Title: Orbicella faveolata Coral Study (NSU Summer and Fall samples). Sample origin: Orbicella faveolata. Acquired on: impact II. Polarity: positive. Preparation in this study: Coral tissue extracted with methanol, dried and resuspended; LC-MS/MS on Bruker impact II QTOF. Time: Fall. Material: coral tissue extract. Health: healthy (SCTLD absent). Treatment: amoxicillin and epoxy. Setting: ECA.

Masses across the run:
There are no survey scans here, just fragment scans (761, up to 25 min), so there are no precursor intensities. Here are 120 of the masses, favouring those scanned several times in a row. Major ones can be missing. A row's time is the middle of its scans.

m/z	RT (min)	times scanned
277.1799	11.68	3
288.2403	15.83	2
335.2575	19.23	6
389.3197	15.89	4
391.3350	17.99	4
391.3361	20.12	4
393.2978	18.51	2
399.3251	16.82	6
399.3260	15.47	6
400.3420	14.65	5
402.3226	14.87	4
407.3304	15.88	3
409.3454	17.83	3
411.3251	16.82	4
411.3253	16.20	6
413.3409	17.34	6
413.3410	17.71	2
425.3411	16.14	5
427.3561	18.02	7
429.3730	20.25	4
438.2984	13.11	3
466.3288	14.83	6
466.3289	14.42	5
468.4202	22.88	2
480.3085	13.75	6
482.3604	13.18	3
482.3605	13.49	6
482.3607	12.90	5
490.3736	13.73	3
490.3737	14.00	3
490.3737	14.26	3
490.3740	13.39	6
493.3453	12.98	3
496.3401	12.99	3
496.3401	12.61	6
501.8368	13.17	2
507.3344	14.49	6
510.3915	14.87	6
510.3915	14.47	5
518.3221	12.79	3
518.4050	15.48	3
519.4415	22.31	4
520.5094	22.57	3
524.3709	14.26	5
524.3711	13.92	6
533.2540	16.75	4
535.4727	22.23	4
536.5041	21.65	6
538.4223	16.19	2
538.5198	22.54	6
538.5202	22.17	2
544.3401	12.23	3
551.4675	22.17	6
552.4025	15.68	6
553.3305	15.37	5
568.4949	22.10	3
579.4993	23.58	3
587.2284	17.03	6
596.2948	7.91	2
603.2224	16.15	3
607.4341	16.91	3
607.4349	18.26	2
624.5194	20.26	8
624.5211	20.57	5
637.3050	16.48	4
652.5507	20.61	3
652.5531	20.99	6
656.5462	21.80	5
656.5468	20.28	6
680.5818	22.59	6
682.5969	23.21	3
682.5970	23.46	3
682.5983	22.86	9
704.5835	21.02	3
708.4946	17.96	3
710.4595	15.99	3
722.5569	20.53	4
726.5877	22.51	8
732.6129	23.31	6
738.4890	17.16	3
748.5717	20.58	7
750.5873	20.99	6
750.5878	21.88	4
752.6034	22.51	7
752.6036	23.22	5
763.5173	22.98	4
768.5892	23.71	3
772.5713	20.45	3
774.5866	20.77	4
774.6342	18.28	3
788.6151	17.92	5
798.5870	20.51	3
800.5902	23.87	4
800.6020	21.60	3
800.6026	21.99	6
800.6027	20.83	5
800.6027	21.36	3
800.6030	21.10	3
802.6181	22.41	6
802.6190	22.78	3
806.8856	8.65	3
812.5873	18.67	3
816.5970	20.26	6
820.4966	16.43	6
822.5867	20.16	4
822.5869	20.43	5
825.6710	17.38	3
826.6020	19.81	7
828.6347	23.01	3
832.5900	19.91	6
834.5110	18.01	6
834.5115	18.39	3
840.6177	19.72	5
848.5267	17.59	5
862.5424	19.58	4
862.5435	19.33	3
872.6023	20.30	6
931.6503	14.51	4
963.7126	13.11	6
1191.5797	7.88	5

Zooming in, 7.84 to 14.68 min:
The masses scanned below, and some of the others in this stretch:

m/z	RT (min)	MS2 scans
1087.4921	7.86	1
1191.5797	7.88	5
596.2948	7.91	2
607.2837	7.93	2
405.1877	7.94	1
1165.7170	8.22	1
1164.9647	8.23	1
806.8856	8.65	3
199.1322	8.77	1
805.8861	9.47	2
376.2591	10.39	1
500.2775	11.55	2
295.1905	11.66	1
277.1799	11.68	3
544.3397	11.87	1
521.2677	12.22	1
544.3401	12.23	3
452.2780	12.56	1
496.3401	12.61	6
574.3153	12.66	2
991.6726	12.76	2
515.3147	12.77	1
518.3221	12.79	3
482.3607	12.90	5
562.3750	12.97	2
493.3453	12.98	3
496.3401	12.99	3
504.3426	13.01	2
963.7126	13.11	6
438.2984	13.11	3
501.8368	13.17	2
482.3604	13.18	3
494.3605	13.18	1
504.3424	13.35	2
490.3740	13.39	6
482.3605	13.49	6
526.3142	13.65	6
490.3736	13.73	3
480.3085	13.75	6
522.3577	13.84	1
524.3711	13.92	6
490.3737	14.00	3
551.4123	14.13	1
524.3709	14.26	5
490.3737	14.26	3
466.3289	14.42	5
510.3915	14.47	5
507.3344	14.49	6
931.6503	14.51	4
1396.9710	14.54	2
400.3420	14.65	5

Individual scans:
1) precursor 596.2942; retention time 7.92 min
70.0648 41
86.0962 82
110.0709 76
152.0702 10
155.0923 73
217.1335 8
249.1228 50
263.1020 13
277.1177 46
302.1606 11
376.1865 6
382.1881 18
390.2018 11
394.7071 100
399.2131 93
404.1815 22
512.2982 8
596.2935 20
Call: Fragments with one fitting formula: 155.0923 C6H11N4O+, 110.0709 C5H8N3+, 86.0962 C5H12N+, 70.0648 C4H8N+. No formula scored well. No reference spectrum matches.

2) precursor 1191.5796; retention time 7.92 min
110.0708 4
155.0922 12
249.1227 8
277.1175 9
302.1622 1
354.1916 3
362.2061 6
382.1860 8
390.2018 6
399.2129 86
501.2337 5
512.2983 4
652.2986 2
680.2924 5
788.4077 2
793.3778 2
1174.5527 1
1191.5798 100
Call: Best ion formula, uncertain: C60H79N12O14+. Estimated probability 0.57.
Assigned peaks: 110.0708 = C5H8N3+ | 155.0922 = C6H11N4O+ | 249.1227 = C13H17N2O3+ | 277.1175 = C14H17N2O4+ | 1191.5798 = C60H79N12O14+ (precursor)

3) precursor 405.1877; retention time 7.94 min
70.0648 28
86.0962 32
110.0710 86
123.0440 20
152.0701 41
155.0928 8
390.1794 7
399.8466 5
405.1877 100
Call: Fragments with one fitting formula: 110.0710 C5H8N3+, 86.0962 C5H12N+, 70.0648 C4H8N+. Candidate ion formulas, none certain: C18H25N6O5+, score 0.13. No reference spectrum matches.

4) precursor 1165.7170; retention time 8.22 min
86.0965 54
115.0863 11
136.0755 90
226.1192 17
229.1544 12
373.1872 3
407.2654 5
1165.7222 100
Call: Fragments with one fitting formula: 115.0863 C5H11N2O+, 86.0965 C5H12N+. No formula scored well. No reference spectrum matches.

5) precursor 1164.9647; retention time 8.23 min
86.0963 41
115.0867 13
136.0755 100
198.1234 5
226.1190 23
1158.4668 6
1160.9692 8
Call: Fragments with one fitting formula: 115.0867 C5H11N2O+, 86.0963 C5H12N+. No formula scored well. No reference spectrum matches.

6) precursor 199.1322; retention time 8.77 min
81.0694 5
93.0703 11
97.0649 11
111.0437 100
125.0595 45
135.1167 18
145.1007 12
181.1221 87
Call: The ion is C11H19O3+. Estimated probability 1.00.
Assigned peaks: 81.0694 = C6H9+ | 93.0703 = C7H9+ | 97.0649 = C6H9O+ | 111.0437 = C6H7O2+ loss of C5H12O | 125.0595 = C7H9O2+ loss of C4H10O | 135.1167 = C10H15+ loss of CH2O2 + H2O | 145.1007 = C11H13+ loss of 3 H2O | 181.1221 = C11H17O2+ loss of H2O

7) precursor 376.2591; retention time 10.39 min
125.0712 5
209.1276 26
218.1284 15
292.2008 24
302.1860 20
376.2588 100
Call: [M+H]+ of C21H33N3O3; best candidate, uncertain: CC(C)(C)C(=O)Nc1cc(NC(=O)C(C)(C)C)cc(NC(=O)C(C)(C)C)c1. Estimated probability 0.68.
Candidates for C21H33N3O3 [M+H]+, with the chance of each: CC(C)(C)C(=O)Nc1cc(NC(=O)C(C)(C)C)cc(NC(=O)C(C)(C)C)c1, p=0.68 | N-[3,5-bis(2-methylbutanoylamino)phenyl]-2-methylbutanamide, CCC(C)C(=O)Nc1cc(NC(=O)C(C)CC)cc(NC(=O)C(C)CC)c1, p=0.06 | N-[3,5-bis(3-methylbutanoylamino)phenyl]-3-methylbutanamide, CC(C)CC(=O)Nc1cc(NC(=O)CC(C)C)cc(NC(=O)CC(C)C)c1, p=0.03 | not listed, p=0.23
Assigned peaks: 125.0712 = C6H9N2O+ | 209.1276 = C11H17N2O2+ | 218.1284 = C12H16N3O+ | 292.2008 = C16H26N3O2+ loss of C5H8O | 302.1860 = C17H24N3O2+ loss of C4H10O | 376.2588 = C21H34N3O3+ (precursor)

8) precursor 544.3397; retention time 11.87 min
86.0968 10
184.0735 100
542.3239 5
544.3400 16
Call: A weak lead: LPC 20:4, C28H50NO7P, [M+H]+. Estimated probability 0.52.
Assigned peaks: 86.0968 = C5H12N+ | 544.3400 = C28H51NO7P+ (precursor)

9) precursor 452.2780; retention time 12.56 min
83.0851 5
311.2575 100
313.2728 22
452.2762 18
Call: Best ion formula, uncertain: C21H43NO7P+. Estimated probability 0.82.
Assigned peaks: 83.0851 = C6H11+ | 311.2575 = C19H35O3+ | 313.2728 = C19H37O3+ | 452.2762 = C21H43NO7P+ (precursor)

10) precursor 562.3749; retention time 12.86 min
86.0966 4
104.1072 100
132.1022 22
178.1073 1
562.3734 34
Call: [M+H]+ of C32H51NO7; a weak lead is LDGCC 22:6, CCC=CCC=CCC=CCC=CCC=CCC=CCCC(=O)OCC(O)COC(OCC[N+](C)(C)C)C(=O)[O-] or something close to it. Estimated probability 0.67. Likely class: Glycerolipids.
Assigned peaks: 104.1072 = C5H14NO+ | 132.1022 = C6H14NO2+ | 562.3734 = C32H52NO7+ (precursor)

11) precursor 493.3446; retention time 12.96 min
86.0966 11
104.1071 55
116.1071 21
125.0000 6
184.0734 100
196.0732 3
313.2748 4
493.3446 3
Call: Fragments with one fitting formula: 116.1071 C6H14NO+, 104.1071 C5H14NO+, 86.0966 C5H12N+. No formula scored well. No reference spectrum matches.

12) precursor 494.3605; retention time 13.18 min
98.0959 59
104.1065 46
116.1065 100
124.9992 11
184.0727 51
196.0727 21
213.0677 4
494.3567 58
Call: Best ion formula, uncertain: C25H53NO6P+. Estimated probability 0.81. Likely class: Glycerophospholipids.
Assigned peaks: 98.0959 = C6H12N+ | 104.1065 = C5H14NO+ | 116.1065 = C6H14NO+ | 124.9992 = C2H6O4P+ | 196.0727 = C6H15NO4P+ | 494.3567 = C25H53NO6P+ (precursor)

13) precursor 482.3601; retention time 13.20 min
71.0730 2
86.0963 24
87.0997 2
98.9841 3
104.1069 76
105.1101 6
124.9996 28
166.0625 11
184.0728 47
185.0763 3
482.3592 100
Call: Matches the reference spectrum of LPC O-16:0: C24H52NO6P, ion [M+H]+. Class: ether lysophosphatidylcholine.
Assigned peaks: 86.0963 = C5H12N+ | 98.9841 = H4O4P+ | 104.1069 = C5H14NO+ | 124.9996 = C2H6O4P+ | 166.0625 = C5H13NO3P+ | 482.3592 = C24H53NO6P+ (precursor)

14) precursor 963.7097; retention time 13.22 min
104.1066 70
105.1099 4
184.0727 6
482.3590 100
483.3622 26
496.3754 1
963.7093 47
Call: Appears at about the same time as scan 13, and the two masses fit one molecule, C24H52NO6P, as [M+H]+ there and [2M+H]+ here. So this ion is probably C48H105N2O12P2+.
Assigned peaks: 104.1066 = C5H14NO+ | 482.3590 = C24H53NO6P+ | 963.7093 = C48H105N2O12P2+ (precursor)

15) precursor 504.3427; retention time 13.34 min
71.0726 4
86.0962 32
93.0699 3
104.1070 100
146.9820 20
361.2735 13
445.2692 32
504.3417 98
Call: A weak lead: LPC O-16:0, C24H52NO6P, [M+Na]+. Estimated probability 0.59.
Assigned peaks: 86.0962 = C5H12N+ | 104.1070 = C5H14NO+ | 146.9820 = C2H5NaO4P+ | 361.2735 = C23H37O3+ | 445.2692 = C21H43NaO6P+ loss of C3H9N | 504.3417 = C24H52NNaO6P+ (precursor)

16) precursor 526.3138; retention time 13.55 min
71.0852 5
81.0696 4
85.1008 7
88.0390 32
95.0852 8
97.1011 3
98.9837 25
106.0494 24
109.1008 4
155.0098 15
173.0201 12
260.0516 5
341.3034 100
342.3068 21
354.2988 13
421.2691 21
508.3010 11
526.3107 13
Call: A weak lead: LPS 18:0, C24H48NO9P, [M+H]+. Estimated probability 0.68.
Assigned peaks: 71.0852 = C5H11+ | 85.1008 = C6H13+ | 88.0390 = C3H6NO2+ | 95.0852 = C7H11+ | 98.9837 = H4O4P+ | 106.0494 = C3H8NO3+ | 109.1008 = C8H13+ | 155.0098 = C3H8O5P+ | 173.0201 = C3H10O6P+ | 260.0516 = C6H15NO8P+ | 341.3034 = C21H41O3+ | 354.2988 = C21H40NO3+ | 421.2691 = C21H42O6P+ | 508.3010 = C24H47NO8P+ loss of H2O | 526.3107 = C24H49NO9P+ (precursor)

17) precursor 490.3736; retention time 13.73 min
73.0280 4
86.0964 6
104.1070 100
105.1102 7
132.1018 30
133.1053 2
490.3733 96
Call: Likely LDGCC 16:0, CCCCCCCCCCCCCCCC(=O)OCC(O)COC(OCC[N+](C)(C)C)C(=O)[O-] or a close isomer (C26H51NO7, [M+H]+). Estimated probability 0.84.
Assigned peaks: 86.0964 = C5H12N+ | 104.1070 = C5H14NO+ | 132.1018 = C6H14NO2+ | 490.3733 = C26H52NO7+ (precursor)

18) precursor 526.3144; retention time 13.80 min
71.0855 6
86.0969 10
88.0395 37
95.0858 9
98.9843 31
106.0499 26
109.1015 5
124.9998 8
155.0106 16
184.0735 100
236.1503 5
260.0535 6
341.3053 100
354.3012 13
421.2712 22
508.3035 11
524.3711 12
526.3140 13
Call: A weak lead: LPS 18:0, C24H48NO9P, [M+H]+. Estimated probability 0.60.
Assigned peaks: 71.0855 = C5H11+ | 86.0969 = C5H12N+ | 88.0395 = C3H6NO2+ | 95.0858 = C7H11+ | 98.9843 = H4O4P+ | 106.0499 = C3H8NO3+ | 109.1015 = C8H13+ | 124.9998 = C2H6O4P+ | 155.0106 = C3H8O5P+ | 236.1503 = C10H22NO5+ | 341.3053 = C21H41O3+ | 354.3012 = C21H40NO3+ | 421.2712 = C21H42O6P+ | 508.3035 = C24H47NO8P+ loss of H2O | 526.3140 = C24H49NO9P+ (precursor)

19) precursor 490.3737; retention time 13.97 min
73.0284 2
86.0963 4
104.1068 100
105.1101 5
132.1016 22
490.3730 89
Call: Likely LDGCC 16:0, CCCCCCCCCCCCCCCC(=O)OCC(O)COC(OCC[N+](C)(C)C)C(=O)[O-] or a close isomer (C26H51NO7, [M+H]+). Estimated probability 0.84.
Assigned peaks: 104.1068 = C5H14NO+ | 132.1016 = C6H14NO2+ | 490.3730 = C26H52NO7+ (precursor)

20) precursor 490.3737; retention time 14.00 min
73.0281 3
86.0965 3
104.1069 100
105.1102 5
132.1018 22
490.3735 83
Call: Likely LDGCC 16:0, CCCCCCCCCCCCCCCC(=O)OCC(O)COC(OCC[N+](C)(C)C)C(=O)[O-] or a close isomer (C26H51NO7, [M+H]+). Estimated probability 0.84.
Assigned peaks: 104.1069 = C5H14NO+ | 132.1018 = C6H14NO2+ | 490.3735 = C26H52NO7+ (precursor)

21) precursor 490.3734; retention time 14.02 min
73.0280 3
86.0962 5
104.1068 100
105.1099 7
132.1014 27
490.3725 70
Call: Likely LDGCC 16:0, CCCCCCCCCCCCCCCC(=O)OCC(O)COC(OCC[N+](C)(C)C)C(=O)[O-] or a close isomer (C26H51NO7, [M+H]+). Estimated probability 0.84.
Assigned peaks: 86.0962 = C5H12N+ | 104.1068 = C5H14NO+ | 132.1014 = C6H14NO2+ | 490.3725 = C26H52NO7+ (precursor)

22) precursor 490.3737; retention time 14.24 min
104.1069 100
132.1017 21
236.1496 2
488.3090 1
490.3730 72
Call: Likely LDGCC 16:0, CCCCCCCCCCCCCCCC(=O)OCC(O)COC(OCC[N+](C)(C)C)C(=O)[O-] or a close isomer (C26H51NO7, [M+H]+). Estimated probability 0.81.
Assigned peaks: 104.1069 = C5H14NO+ | 132.1017 = C6H14NO2+ | 490.3730 = C26H52NO7+ (precursor)

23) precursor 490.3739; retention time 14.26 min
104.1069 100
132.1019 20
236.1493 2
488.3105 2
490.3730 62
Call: Likely LDGCC 16:0, CCCCCCCCCCCCCCCC(=O)OCC(O)COC(OCC[N+](C)(C)C)C(=O)[O-] or a close isomer (C26H51NO7, [M+H]+). Estimated probability 0.81.
Assigned peaks: 104.1069 = C5H14NO+ | 132.1019 = C6H14NO2+ | 490.3730 = C26H52NO7+ (precursor)

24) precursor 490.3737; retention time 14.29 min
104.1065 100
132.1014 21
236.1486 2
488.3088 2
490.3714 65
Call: Likely LDGCC 16:0, CCCCCCCCCCCCCCCC(=O)OCC(O)COC(OCC[N+](C)(C)C)C(=O)[O-] or a close isomer (C26H51NO7, [M+H]+). Estimated probability 0.81.
Assigned peaks: 104.1065 = C5H14NO+ | 132.1014 = C6H14NO2+ | 490.3714 = C26H52NO7+ (precursor)

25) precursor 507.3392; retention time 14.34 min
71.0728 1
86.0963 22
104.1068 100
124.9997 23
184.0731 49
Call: Fragments with one fitting formula: 104.1068 C5H14NO+, 86.0963 C5H12N+. No formula scored well. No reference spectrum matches.

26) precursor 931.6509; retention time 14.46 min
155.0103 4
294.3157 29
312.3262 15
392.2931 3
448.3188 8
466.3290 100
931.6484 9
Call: Best ion formula, uncertain: C46H97N2O12P2+. Estimated probability 0.80.
Assigned peaks: 155.0103 = C3H8O5P+ | 294.3157 = C20H40N+ | 312.3262 = C20H42NO+ | 931.6484 = C46H97N2O12P2+ (precursor)

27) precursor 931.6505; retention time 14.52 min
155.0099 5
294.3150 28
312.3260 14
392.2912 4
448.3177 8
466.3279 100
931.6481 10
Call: Best ion formula, uncertain: C46H97N2O12P2+. Estimated probability 0.80.
Assigned peaks: 155.0099 = C3H8O5P+ | 294.3150 = C20H40N+ | 312.3260 = C20H42NO+ | 448.3177 = C23H47NO5P+ | 466.3279 = C23H49NO6P+ | 931.6481 = C46H97N2O12P2+ (precursor)

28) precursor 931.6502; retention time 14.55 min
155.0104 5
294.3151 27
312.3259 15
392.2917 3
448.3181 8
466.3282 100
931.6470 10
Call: Best ion formula, uncertain: C46H97N2O12P2+. Estimated probability 0.80.
Assigned peaks: 155.0104 = C3H8O5P+ | 294.3151 = C20H40N+ | 312.3259 = C20H42NO+ | 466.3282 = C23H49NO6P+ | 931.6470 = C46H97N2O12P2+ (precursor)

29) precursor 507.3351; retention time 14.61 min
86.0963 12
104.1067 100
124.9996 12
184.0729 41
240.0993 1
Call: Fragments with one fitting formula: 104.1067 C5H14NO+, 86.0963 C5H12N+. No formula scored well. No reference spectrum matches.

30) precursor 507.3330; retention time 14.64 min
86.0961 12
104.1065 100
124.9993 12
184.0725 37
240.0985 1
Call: Fragments with one fitting formula: 104.1065 C5H14NO+, 86.0961 C5H12N+. No formula scored well. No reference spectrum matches.

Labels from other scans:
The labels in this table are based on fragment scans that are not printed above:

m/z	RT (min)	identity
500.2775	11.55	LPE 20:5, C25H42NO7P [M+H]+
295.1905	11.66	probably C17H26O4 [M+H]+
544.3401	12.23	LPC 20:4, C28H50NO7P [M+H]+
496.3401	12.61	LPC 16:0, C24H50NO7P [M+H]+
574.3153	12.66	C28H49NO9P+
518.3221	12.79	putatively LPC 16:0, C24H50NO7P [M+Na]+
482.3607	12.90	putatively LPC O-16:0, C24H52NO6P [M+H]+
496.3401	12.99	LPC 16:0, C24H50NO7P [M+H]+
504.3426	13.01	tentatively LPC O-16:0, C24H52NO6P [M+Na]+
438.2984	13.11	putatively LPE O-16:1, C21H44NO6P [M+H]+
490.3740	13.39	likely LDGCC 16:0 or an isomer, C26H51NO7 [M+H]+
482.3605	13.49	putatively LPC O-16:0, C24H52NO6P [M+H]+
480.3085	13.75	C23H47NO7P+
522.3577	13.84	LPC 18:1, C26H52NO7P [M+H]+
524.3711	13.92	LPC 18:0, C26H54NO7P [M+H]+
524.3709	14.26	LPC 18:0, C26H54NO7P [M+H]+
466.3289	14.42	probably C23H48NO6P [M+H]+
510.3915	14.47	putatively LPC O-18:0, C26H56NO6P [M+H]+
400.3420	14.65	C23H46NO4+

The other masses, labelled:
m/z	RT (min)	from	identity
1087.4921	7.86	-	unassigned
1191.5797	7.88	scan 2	tentatively C60H79N12O14+
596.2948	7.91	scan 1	unassigned
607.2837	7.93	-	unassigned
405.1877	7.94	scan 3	unassigned
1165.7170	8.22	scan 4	unassigned
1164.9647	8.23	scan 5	unassigned
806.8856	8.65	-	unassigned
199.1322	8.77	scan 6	C11H19O3+
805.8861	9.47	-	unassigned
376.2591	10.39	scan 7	tentatively CC(C)(C)C(=O)Nc1cc(NC(=O)C(C)(C)C)cc(NC(=O)C(C)(C)C)c1, C21H33N3O3 [M+H]+, usually a lab contaminant
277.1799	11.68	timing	probably [M+H-H2O]+ of the molecule that gives 295.1905 (C17H26O4)
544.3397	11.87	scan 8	tentatively LPC 20:4, C28H50NO7P [M+H]+
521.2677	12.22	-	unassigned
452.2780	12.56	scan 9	tentatively C21H43NO7P+
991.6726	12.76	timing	probably [2M+H]+ of the molecule that gives 518.3221 (putatively LPC 16:0)
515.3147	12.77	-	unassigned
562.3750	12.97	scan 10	tentatively LDGCC 22:6 or an isomer, C32H51NO7 [M+H]+
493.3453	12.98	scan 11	unassigned
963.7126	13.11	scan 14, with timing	probably [2M+H]+ of the molecule that gives 482.3604 (putatively LPC O-16:0)
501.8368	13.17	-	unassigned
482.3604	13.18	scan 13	putatively LPC O-16:0, C24H52NO6P [M+H]+
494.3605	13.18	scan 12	tentatively C25H53NO6P+
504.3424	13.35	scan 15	tentatively LPC O-16:0, C24H52NO6P [M+Na]+
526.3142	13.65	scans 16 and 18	tentatively LPS 18:0, C24H48NO9P [M+H]+
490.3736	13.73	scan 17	likely LDGCC 16:0 or an isomer, C26H51NO7 [M+H]+
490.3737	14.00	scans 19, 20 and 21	likely LDGCC 16:0 or an isomer, C26H51NO7 [M+H]+
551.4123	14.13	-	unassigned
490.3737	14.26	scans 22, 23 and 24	likely LDGCC 16:0 or an isomer, C26H51NO7 [M+H]+
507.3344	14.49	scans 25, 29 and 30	unassigned
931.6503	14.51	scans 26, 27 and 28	tentatively C46H97N2O12P2+
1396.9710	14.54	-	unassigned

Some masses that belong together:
- At 11.66 min, 2 masses probably come from one molecule, C17H26O4: 295.1905 [M+H]+ and 277.1799 [M+H-H2O]+.
- At 12.79 min, 2 masses probably come from one molecule, putatively LPC 16:0 (C24H50NO7P): 518.3221 [M+Na]+ and 991.6726 [2M+H]+.
- At 13.18 min, 2 masses probably come from one molecule, putatively LPC O-16:0 (C24H52NO6P): 482.3604 [M+H]+ and 963.7126 [2M+H]+.